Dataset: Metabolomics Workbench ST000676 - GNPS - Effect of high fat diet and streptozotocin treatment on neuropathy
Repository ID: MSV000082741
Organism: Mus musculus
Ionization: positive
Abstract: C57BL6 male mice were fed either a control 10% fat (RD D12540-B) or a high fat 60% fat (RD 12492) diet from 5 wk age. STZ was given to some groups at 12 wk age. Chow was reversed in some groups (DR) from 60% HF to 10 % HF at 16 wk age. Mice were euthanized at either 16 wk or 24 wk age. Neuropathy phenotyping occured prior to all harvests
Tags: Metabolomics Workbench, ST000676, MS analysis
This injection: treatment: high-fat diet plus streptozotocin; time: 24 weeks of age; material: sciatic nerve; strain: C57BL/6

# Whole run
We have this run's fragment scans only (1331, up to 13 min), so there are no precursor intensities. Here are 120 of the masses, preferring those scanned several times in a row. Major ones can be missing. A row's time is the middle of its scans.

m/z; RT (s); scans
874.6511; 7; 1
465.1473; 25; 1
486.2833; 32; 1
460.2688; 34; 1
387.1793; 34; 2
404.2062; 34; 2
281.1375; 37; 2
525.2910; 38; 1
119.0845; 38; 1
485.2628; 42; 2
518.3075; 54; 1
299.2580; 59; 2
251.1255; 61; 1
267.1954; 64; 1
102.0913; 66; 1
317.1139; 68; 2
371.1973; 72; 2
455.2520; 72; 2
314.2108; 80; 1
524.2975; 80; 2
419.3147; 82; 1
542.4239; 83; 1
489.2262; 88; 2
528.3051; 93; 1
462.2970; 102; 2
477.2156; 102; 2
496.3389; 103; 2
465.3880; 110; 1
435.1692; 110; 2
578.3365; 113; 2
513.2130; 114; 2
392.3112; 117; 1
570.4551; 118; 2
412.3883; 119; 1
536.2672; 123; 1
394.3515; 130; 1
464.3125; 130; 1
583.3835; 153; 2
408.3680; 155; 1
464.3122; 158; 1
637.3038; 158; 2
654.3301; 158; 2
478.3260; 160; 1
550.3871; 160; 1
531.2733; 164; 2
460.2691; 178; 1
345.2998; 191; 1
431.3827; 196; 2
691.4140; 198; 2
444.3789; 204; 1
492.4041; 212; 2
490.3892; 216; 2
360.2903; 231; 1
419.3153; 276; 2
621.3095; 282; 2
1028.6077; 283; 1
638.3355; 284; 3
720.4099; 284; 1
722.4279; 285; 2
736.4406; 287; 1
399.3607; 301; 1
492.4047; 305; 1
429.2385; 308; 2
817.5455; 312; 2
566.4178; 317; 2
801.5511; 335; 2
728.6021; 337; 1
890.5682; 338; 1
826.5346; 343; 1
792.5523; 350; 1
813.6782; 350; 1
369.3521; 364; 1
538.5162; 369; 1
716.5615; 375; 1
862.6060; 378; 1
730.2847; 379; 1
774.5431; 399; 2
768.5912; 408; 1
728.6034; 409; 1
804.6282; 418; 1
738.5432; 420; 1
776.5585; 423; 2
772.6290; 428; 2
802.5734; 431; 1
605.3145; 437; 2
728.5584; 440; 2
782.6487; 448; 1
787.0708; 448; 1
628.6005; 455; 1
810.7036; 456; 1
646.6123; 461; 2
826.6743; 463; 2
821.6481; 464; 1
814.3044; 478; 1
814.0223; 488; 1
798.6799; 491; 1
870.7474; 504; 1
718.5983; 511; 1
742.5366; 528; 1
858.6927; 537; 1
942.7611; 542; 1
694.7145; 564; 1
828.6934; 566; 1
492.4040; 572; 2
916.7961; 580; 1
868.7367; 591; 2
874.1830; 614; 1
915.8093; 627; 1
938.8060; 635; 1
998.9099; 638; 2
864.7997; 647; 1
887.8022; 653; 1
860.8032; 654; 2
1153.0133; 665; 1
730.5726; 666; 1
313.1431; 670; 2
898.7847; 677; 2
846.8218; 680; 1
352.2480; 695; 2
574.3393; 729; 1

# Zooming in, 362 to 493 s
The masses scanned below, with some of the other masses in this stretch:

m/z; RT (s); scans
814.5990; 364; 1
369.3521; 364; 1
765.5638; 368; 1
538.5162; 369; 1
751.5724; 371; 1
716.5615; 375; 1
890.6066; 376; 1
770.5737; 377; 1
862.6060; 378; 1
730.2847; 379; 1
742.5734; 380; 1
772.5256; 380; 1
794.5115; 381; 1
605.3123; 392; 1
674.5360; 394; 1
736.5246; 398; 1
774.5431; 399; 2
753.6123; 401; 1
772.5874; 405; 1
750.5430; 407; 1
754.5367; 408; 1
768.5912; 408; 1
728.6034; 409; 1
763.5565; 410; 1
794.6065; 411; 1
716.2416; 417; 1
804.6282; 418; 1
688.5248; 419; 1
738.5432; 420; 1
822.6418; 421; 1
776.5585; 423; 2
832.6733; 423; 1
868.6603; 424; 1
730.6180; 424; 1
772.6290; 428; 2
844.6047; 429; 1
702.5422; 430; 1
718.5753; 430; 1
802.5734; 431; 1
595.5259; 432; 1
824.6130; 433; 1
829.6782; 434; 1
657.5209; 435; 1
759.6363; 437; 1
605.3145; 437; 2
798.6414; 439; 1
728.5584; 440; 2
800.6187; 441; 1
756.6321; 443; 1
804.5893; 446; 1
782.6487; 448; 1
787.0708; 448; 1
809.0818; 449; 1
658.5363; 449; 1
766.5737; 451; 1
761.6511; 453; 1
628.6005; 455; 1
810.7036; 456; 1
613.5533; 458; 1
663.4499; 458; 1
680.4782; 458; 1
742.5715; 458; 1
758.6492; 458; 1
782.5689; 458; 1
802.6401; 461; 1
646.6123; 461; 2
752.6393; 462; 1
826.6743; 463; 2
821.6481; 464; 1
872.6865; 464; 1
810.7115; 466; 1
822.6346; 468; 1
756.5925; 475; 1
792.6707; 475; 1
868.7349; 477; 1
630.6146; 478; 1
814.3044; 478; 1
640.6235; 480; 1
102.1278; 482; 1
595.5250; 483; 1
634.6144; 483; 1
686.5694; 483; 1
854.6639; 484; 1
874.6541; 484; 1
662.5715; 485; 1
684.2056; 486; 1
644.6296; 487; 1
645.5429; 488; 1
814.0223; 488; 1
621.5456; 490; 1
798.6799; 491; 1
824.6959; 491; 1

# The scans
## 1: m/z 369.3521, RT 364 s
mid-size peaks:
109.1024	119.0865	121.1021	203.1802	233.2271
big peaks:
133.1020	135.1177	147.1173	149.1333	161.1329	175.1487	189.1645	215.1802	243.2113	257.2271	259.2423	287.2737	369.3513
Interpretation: Tentatively Cholesterol, CC(C)CCCC(C)C1CCC2C3CC=C4CC(O)CCC4(C)C3CCC12C or a related isomer (C27H46O, [M+H-H2O]+). Confidence 0.61. Class: Steroids and steroid derivatives.
Candidates for C27H46O [M+H-H2O]+, with the chance of each:
- Cholesterol, CC(C)CCCC(C)C1CCC2C3CC=C4CC(O)CCC4(C)C3CCC12C 0.31
- something else 0.69
Peaks:
- 369.3513 precursor
- 287.2737 C21H35+ (C6H10 lost)
- 259.2423 C19H31+
- 257.2271 C19H29+
- 243.2113 C18H27+
- 233.2271 C17H29+
- 215.1802 C16H23+
- 203.1802 C15H23+
- 189.1645 C14H21+
- 175.1487 C13H19+
- 161.1329 C12H17+
- 147.1173 C11H15+
- 133.1020 C10H13+

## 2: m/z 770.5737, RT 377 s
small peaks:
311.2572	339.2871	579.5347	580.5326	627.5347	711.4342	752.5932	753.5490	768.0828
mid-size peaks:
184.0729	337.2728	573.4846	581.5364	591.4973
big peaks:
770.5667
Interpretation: Formula only (level 4): ion C43H80NO10+; adduct uncertain.
Peaks:
- 753.5490 C43H77O10+ (NH3 lost)
- 627.5347 C41H71O4+
- 591.4973 C37H67O5+
- 580.5326 C36H70NO4+
- 579.5347 C37H71O4+
- 573.4846 C37H65O4+
- 339.2871 C21H39O3+
- 337.2728 C21H37O3+
- 311.2572 C19H35O3+

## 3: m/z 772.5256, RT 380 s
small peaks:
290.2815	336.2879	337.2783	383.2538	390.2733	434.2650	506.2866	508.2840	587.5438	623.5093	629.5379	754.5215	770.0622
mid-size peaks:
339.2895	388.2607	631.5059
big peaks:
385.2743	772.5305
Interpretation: Likely the lipid PE O-40:9 (C45H74NO7P, [M+H]+). Confidence 0.72.
Peaks:
- 772.5305 precursor
- 508.2840 C27H43NO6P+
- 385.2743 C25H37O3+
- 339.2895 C21H39O3+
- 336.2879 C21H38NO2+

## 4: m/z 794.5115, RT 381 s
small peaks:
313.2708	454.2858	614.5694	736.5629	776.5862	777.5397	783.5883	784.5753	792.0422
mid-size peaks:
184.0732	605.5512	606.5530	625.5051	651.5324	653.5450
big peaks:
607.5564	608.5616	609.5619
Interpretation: Appears at about the same time as scan 3, and together they fit one molecule, C45H74NO7P, as [M+H]+ there and [M+Na]+ here. So this ion is probably C45H74NNaO7P+.

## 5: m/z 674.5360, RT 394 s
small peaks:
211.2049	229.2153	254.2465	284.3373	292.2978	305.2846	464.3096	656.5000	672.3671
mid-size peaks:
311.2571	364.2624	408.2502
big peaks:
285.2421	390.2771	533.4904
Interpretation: Ranked ion formulas (unconfirmed): C41H72NO6+ 0.33. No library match.

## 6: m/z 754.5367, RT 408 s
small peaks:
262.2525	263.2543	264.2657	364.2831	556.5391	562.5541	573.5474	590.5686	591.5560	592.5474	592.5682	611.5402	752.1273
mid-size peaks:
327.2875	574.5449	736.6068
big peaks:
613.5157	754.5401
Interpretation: Level 3: PE 37:4 | C42H76NO8P | [M+H]+.
Peaks:
- 754.5401 precursor
- 613.5157 C40H69O4+
- 327.2875 C20H39O3+

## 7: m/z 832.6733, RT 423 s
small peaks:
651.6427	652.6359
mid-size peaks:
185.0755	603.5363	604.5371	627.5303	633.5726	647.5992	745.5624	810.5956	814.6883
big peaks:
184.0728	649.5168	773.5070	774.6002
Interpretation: PC 39:0, C47H94NO8P, [M+H]+; phosphatidylcholine by its class-specific fragments.
Peaks:
- 774.6002 C43H85NO8P+ (C4H10 lost)
- 652.6359 C45H82NO+
- 651.6427 C46H83O+
- 649.5168 C36H74O7P+
- 184.0728 C5H15NO4P+

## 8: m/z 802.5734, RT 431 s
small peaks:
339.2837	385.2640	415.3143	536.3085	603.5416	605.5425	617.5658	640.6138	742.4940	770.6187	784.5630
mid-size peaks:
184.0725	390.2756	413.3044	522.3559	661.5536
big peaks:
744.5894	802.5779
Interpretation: Ion formula C47H81NO7P+; adduct and structure open. Confidence 0.98. Class: Glycerophospholipids.
Peaks:
- 802.5779 precursor
- 661.5536 C45H73O3+
- 390.2756 C20H41NO4P+
- 184.0725 C5H15NO4P+

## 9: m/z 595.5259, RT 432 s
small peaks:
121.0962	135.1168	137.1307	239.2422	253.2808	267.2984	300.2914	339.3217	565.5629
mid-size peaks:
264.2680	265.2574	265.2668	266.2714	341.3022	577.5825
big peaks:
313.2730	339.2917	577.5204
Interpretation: Ion C37H71O5+, likely [M+H]+ of C37H70O5; structure open. Confidence 0.90. Class: Glycerolipids. This scan alone may not settle the call.
Peaks:
- 577.5204 C37H69O4+ (H2O lost)
- 313.2730 C19H37O3+

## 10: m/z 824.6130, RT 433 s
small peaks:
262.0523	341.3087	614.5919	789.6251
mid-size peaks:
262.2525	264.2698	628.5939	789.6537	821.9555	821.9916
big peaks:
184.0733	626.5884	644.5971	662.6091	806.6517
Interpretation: Best ion formula, uncertain: C47H87NO8P+. Confidence 0.87.
Peaks:
- 662.6091 C42H80NO4+
- 644.5971 C42H78NO3+
- 626.5884 C42H76NO2+
- 262.2525 C18H32N+
- 184.0733 C5H15NO4P+

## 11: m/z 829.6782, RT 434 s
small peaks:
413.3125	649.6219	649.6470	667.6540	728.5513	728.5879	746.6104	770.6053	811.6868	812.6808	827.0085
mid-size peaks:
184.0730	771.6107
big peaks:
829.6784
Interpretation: Ion C47H94N2O7P+, likely [M+H]+ of C47H93N2O7P; structure open. Confidence 0.72.
Peaks:
- 829.6784 precursor
- 770.6053 C44H85NO7P+ (C3H9N lost)
- 649.6470 C43H85O3+
- 649.6219 C41H81N2O3+
- 413.3125 C19H46N2O5P+
- 184.0730 C5H15NO4P+

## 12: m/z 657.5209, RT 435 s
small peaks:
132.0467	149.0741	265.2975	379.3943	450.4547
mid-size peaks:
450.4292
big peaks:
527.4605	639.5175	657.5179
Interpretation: Ion C37H73N2O5S+, likely [M+H]+ of C37H72N2O5S; structure open. Confidence 0.96. Class: Fatty Acyls.
Candidates for C37H72N2O5S [M+H]+, with the chance of each:
- CCCCCCCCCCCCCCCCCCCCCCCCCC(=O)SCCNC(=O)CCNC(=O)C(O)C(C)(C)CO (in silico) 0.12
- something else 0.88
Peaks:
- 657.5179 precursor
- 527.4605 C31H63N2O2S+
- 450.4292 C29H56NO2+

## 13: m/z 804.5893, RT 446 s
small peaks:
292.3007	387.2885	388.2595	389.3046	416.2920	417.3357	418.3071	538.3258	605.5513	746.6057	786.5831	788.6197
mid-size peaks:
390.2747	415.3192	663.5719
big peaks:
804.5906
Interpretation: Tentatively the lipid PE O-42:7 (C47H82NO7P, [M+H]+). Confidence 0.53.
Peaks:
- 804.5906 precursor
- 786.5831 C47H81NO6P+ (H2O lost)
- 663.5719 C45H75O3+
- 538.3258 C29H49NO6P+
- 418.3071 C22H45NO4P+
- 417.3357 C27H45O3+
- 415.3192 C27H43O3+
- 390.2747 C20H41NO4P+
- 389.3046 C25H41O3+
- 387.2885 C25H39O3+

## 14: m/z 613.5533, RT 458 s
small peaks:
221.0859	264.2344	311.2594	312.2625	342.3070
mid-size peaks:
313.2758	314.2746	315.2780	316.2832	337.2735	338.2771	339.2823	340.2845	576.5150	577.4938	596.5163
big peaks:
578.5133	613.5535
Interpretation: Best ion formula, uncertain: C36H73N2O5+. This scan alone may not settle the call. Confidence 0.76.
Peaks:
- 613.5535 precursor
- 578.5133 C36H68NO4+ (H2O + NH3 lost)
- 340.2845 C20H38NO3+
- 337.2735 C21H37O3+
- 316.2832 C18H38NO3+
- 315.2780 C21H35N2+

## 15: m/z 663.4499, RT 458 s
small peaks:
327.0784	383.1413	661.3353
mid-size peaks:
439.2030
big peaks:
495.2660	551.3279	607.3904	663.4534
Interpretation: C42H63O4P, seen as [M+H]+. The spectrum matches Tris(2,4-di-tert-butylphenyl)phosphate, CC(C)(C)c1ccc(OP(=O)(Oc2ccc(C(C)(C)C)cc2C(C)(C)C)Oc2ccc(C(C)(C)C)cc2C(C)(C)C)c(C(C)(C)C)c1 (MSI level 2). Compound class: Organic acids and derivatives > Organic phosphoric acids and derivatives.
Peaks:
- 663.4534 precursor
- 607.3904 C38H56O4P+ (C4H8 lost)
- 551.3279 C34H48O4P+
- 495.2660 C30H40O4P+
- 439.2030 C26H32O4P+
- 383.1413 C22H24O4P+

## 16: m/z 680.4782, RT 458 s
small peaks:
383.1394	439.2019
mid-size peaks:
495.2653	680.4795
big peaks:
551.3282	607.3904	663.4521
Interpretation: Elutes with scan 15, and together they fit one molecule, C42H63O4P, as [M+H]+ there and [M+NH4]+ here. Tentatively Tris(2,4-di-tert-butylphenyl)phosphate, CC(C)(C)c1ccc(OP(=O)(Oc2ccc(C(C)(C)C)cc2C(C)(C)C)Oc2ccc(C(C)(C)C)cc2C(C)(C)C)c(C(C)(C)C)c1 (C42H63O4P, [M+NH4]+). Confidence 0.61. Class: Organic phosphoric acids and derivatives.
Candidates for C42H63O4P [M+NH4]+, with the chance of each:
- Tris(2,4-di-tert-butylphenyl)phosphate, CC(C)(C)c1ccc(OP(=O)(Oc2ccc(C(C)(C)C)cc2C(C)(C)C)Oc2ccc(C(C)(C)C)cc2C(C)(C)C)c(C(C)(C)C)c1 0.61
- tris(3,5-ditert-butylphenyl) phosphate, CC(C)(C)c1cc(OP(=O)(Oc2cc(C(C)(C)C)cc(C(C)(C)C)c2)Oc2cc(C(C)(C)C)cc(C(C)(C)C)c2)cc(C(C)(C)C)c1 0.04
- something else 0.35
Peaks:
- 680.4795 precursor
- 663.4521 C42H64O4P+ (NH3 lost)
- 607.3904 C38H56O4P+ (C4H11N lost)
- 551.3282 C34H48O4P+
- 495.2653 C30H40O4P+
- 439.2019 C26H32O4P+

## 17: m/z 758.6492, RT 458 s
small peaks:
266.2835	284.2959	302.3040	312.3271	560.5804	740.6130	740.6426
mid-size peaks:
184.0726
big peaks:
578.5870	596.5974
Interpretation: Likely the lipid HexCer 38:0;O2 (C44H87NO8, [M+H]+). Confidence 0.85.
Peaks:
- 596.5974 C38H78NO3+
- 578.5870 C38H76NO2+

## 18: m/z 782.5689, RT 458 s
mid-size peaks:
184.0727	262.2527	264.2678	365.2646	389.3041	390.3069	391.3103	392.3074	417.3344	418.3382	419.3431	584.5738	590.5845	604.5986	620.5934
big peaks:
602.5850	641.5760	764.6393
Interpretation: Best ion formula, uncertain: C44H81NO8P+. Confidence 0.77. Class: Glycerophospholipids.
Peaks:
- 620.5934 C40H78NO3+
- 604.5986 C40H78NO2+
- 602.5850 C40H76NO2+
- 590.5845 C39H76NO2+
- 584.5738 C40H74NO+
- 417.3344 C27H45O3+
- 389.3041 C25H41O3+
- 264.2678 C18H34N+
- 262.2527 C18H32N+
- 184.0727 C5H15NO4P+

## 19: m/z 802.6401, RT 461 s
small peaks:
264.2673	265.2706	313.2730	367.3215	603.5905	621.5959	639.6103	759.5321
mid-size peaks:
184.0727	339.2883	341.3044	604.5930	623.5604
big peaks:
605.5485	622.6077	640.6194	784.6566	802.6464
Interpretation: The ion is best explained as C45H88NO10+.
Peaks:
- 802.6464 precursor
- 640.6194 C40H82NO4+
- 639.6103 C44H79O2+
- 623.5604 C39H75O5+
- 621.5959 C44H77O+
- 605.5485 C39H73O4+
- 604.5930 C44H76+•
- 367.3215 C23H43O3+
- 341.3044 C21H41O3+
- 339.2883 C21H39O3+
- 313.2730 C19H37O3+
- 264.2673 C18H34N+

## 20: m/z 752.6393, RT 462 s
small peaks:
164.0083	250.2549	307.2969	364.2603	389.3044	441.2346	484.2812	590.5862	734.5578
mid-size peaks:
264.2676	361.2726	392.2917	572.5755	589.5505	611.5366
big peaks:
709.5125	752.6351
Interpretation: Ion formula C45H86NO7+; adduct and structure open. This ion alone may not settle the call.

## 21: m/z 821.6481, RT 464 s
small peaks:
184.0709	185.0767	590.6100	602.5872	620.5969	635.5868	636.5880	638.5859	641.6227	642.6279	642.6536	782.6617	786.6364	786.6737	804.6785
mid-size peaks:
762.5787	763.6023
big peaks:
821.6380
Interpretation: Best ion formula, uncertain: C46H91N2NaO6P+.

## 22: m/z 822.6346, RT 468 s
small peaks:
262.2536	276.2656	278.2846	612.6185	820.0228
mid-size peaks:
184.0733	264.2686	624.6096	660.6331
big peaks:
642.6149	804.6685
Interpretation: Best ion formula, uncertain: C46H90NNaO7P+. This ion alone may not settle the call.

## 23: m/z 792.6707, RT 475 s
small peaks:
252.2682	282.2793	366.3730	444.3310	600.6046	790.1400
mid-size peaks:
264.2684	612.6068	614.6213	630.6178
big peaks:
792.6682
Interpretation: Tentatively the lipid HexCer 42:2;O2 (C48H91NO8, [M+H-H2O]+). Confidence 0.60.
Peaks:
- 792.6682 precursor
- 630.6178 C42H80NO2+
- 614.6213 C42H80NO+
- 612.6068 C42H78NO+
- 600.6046 C41H78NO+
- 444.3310 C24H46NO6+
- 282.2793 C18H36NO+
- 264.2684 C18H34N+
- 252.2682 C17H34N+

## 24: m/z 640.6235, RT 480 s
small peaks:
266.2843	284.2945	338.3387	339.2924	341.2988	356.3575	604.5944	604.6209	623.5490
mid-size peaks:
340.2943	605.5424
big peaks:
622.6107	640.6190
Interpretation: Tentatively the lipid Cer 40:0;O3 (C40H81NO4, [M+H]+). Confidence 0.65.
Peaks:
- 640.6190 precursor
- 622.6107 C40H80NO3+ (H2O lost)
- 284.2945 C18H38NO+
- 266.2843 C18H36N+

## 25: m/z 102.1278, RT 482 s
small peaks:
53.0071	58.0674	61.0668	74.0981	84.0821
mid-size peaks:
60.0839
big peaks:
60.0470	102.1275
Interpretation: Best ion formula, uncertain: C6H16N+.

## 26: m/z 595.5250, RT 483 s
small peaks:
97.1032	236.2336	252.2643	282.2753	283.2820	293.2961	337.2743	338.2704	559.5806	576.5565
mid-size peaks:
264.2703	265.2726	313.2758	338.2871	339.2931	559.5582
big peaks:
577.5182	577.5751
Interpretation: Best ion formula, uncertain: C37H71O5+. This ion alone may not settle the call.

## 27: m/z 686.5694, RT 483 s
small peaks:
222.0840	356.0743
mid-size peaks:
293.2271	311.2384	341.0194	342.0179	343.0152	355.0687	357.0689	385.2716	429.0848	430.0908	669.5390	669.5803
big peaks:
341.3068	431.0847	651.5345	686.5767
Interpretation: Formula only (level 4): ion C43H76NO5+; adduct uncertain.
Peaks:
- 686.5767 precursor
- 651.5345 C43H71O4+ (H2O + NH3 lost)
- 385.2716 C25H37O3+
- 341.3068 C24H39N+•
- 311.2384 C22H31O+
- 293.2271 C22H29+

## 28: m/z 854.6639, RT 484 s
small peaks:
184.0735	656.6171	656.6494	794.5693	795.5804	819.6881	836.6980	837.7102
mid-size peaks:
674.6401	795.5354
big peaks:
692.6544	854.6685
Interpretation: Best ion formula, uncertain: C47H93NNaO10+. This ion alone may not settle the call. Confidence 0.55.

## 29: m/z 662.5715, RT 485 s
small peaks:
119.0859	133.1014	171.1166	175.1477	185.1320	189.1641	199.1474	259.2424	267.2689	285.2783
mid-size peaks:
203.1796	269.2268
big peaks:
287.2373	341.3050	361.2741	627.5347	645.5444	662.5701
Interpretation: Fragments are those of a diacylglycerol. Mass fits DG 18:0_20:4, C41H72O5, as [M+NH4]+.
Peaks:
- 662.5701 precursor
- 645.5444 C41H73O5+ (NH3 lost)
- 627.5347 C41H71O4+ (H2O + NH3 lost)
- 361.2741 C23H37O3+
- 341.3050 C21H41O3+
- 287.2373 C20H31O+
- 269.2268 C20H29+
- 203.1796 C15H23+

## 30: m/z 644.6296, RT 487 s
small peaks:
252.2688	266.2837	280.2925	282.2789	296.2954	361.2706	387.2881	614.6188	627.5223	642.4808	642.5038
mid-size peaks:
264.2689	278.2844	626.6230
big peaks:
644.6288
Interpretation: Best ion formula, uncertain: C43H82NO2+. This scan alone may not settle the call. Confidence 0.85.
Peaks:
- 644.6288 precursor
- 626.6230 C43H80NO+ (H2O lost)
- 296.2954 C19H38NO+
- 282.2789 C18H36NO+
- 278.2844 C19H36N+
- 266.2837 C18H36N+
- 264.2689 C18H34N+
- 252.2688 C17H34N+

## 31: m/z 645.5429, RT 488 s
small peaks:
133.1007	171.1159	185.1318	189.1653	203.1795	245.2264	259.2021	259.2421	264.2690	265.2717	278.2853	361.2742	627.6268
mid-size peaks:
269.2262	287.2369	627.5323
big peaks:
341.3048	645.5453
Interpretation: Comes out with scan 29, and together they fit one molecule, C41H72O5, as [M+NH4]+ there and [M+H]+ here. That would make the ion C41H73O5+.
Peaks:
- 645.5453 precursor
- 627.5323 C41H71O4+ (H2O lost)
- 361.2742 C23H37O3+
- 341.3048 C21H41O3+
- 287.2369 C20H31O+
- 269.2262 C20H29+
- 259.2421 C19H31+
- 245.2264 C18H29+
- 203.1795 C15H23+

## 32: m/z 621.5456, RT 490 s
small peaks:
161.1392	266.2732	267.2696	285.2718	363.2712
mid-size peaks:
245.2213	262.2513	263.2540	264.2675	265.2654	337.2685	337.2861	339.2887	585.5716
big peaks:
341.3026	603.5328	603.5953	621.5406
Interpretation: Best ion formula, uncertain: C39H73O5+. This ion alone may not settle the call. Confidence 0.83.
Peaks:
- 621.5406 precursor
- 603.5328 C39H71O4+ (H2O lost)
- 341.3026 C21H41O3+
- 339.2887 C21H39O3+

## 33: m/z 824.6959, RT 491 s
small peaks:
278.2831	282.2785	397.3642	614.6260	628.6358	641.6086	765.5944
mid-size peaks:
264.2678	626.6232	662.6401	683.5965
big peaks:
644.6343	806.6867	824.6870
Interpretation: Mass differences fit H2O to 806.6867, C6H12O6 to 644.6343. Formula: undetermined. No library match.

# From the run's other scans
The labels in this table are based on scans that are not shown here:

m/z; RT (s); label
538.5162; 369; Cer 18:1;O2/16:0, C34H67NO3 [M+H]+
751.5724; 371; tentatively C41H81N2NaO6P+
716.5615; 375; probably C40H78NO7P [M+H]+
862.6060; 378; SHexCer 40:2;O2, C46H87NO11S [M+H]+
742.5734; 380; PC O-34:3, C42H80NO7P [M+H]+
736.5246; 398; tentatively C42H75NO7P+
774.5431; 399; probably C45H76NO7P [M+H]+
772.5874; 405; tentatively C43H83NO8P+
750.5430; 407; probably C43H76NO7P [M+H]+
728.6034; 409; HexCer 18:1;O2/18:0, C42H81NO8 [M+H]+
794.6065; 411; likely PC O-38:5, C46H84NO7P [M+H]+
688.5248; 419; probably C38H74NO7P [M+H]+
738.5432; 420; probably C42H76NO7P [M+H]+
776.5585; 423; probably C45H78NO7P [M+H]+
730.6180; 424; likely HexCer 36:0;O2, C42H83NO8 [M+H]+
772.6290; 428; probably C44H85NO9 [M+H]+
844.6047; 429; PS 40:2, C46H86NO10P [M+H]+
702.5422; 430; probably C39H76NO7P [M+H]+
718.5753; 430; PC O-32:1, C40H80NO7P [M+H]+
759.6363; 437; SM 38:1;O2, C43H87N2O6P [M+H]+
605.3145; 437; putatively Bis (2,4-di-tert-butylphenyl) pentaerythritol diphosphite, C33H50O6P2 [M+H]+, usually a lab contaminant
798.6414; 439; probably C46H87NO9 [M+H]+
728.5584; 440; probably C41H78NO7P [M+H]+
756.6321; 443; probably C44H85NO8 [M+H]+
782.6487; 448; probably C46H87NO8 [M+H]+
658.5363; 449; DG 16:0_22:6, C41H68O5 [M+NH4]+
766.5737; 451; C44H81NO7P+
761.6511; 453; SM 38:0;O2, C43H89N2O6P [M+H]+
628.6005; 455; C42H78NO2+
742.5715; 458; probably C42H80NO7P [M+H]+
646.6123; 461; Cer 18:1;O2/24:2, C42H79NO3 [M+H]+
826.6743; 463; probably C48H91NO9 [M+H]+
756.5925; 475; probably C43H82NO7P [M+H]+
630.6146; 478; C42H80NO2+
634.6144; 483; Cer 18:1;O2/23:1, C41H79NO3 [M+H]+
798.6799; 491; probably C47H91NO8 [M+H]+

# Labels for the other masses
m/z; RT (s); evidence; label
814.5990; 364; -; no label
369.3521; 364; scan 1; tentatively Cholesterol or an isomer, C27H46O [M+H-H2O]+
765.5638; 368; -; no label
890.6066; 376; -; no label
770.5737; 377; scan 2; C43H80NO10+
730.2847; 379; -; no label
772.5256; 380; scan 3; likely PE O-40:9, C45H74NO7P [M+H]+
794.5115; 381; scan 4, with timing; probably [M+Na]+ of the molecule that gives 772.5256 (likely PE O-40:9)
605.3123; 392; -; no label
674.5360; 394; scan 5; no label
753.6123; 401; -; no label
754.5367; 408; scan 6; PE 37:4, C42H76NO8P [M+H]+
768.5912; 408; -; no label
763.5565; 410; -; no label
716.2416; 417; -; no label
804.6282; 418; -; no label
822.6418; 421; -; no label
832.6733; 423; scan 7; PC 39:0, C47H94NO8P [M+H]+
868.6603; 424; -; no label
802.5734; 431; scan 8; C47H81NO7P+
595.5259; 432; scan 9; probably C37H70O5 [M+H]+
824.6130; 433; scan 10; tentatively C47H87NO8P+
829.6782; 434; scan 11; probably C47H93N2O7P [M+H]+
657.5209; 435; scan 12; probably C37H72N2O5S [M+H]+
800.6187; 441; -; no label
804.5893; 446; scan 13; tentatively PE O-42:7, C47H82NO7P [M+H]+
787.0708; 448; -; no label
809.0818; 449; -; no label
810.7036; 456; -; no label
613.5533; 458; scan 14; tentatively C36H73N2O5+
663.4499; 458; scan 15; putatively Tris(2,4-di-tert-butylphenyl)phosphate, C42H63O4P [M+H]+, usually a lab contaminant
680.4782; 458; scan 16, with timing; probably [M+NH4]+ of the molecule that gives 663.4499 (putatively Tris(2,4-di-tert-butylphenyl)phosphate), usually a lab contaminant
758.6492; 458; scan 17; likely HexCer 38:0;O2, C44H87NO8 [M+H]+
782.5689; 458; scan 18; tentatively C44H81NO8P+
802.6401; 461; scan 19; C45H88NO10+
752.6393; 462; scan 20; probably C45H86NO7+
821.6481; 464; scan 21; tentatively C46H91N2NaO6P+
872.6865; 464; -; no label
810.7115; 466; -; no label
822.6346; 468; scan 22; tentatively C46H90NNaO7P+
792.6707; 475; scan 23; tentatively HexCer 42:2;O2, C48H91NO8 [M+H-H2O]+
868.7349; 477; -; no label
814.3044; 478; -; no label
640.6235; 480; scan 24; tentatively Cer 40:0;O3, C40H81NO4 [M+H]+
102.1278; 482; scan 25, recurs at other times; tentatively C6H16N+ (perhaps background, or a peak's tail)
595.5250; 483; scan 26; tentatively C37H71O5+
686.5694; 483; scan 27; C43H76NO5+
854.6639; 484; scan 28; tentatively C47H93NNaO10+
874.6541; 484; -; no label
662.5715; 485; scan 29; DG 18:0_20:4, C41H72O5 [M+NH4]+
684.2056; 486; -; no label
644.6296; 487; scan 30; tentatively C43H82NO2+
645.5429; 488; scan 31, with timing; probably [M+H]+ of the molecule that gives 662.5715 (DG 18:0_20:4)
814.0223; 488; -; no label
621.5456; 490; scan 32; tentatively C39H73O5+
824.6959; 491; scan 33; no label

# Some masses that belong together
- At 380 s, 2 masses probably come from one molecule, likely PE O-40:9 (C45H74NO7P): 772.5256 [M+H]+ and 794.5115 [M+Na]+.
- At 458 s, 2 masses probably come from one molecule, putatively Tris(2,4-di-tert-butylphenyl)phosphate (C42H63O4P), usually a lab contaminant: 663.4499 [M+H]+ and 680.4782 [M+NH4]+.
- At 485 s, 2 masses probably come from one molecule, DG 18:0_20:4 (C41H72O5): 662.5715 [M+NH4]+ and 645.5429 [M+H]+.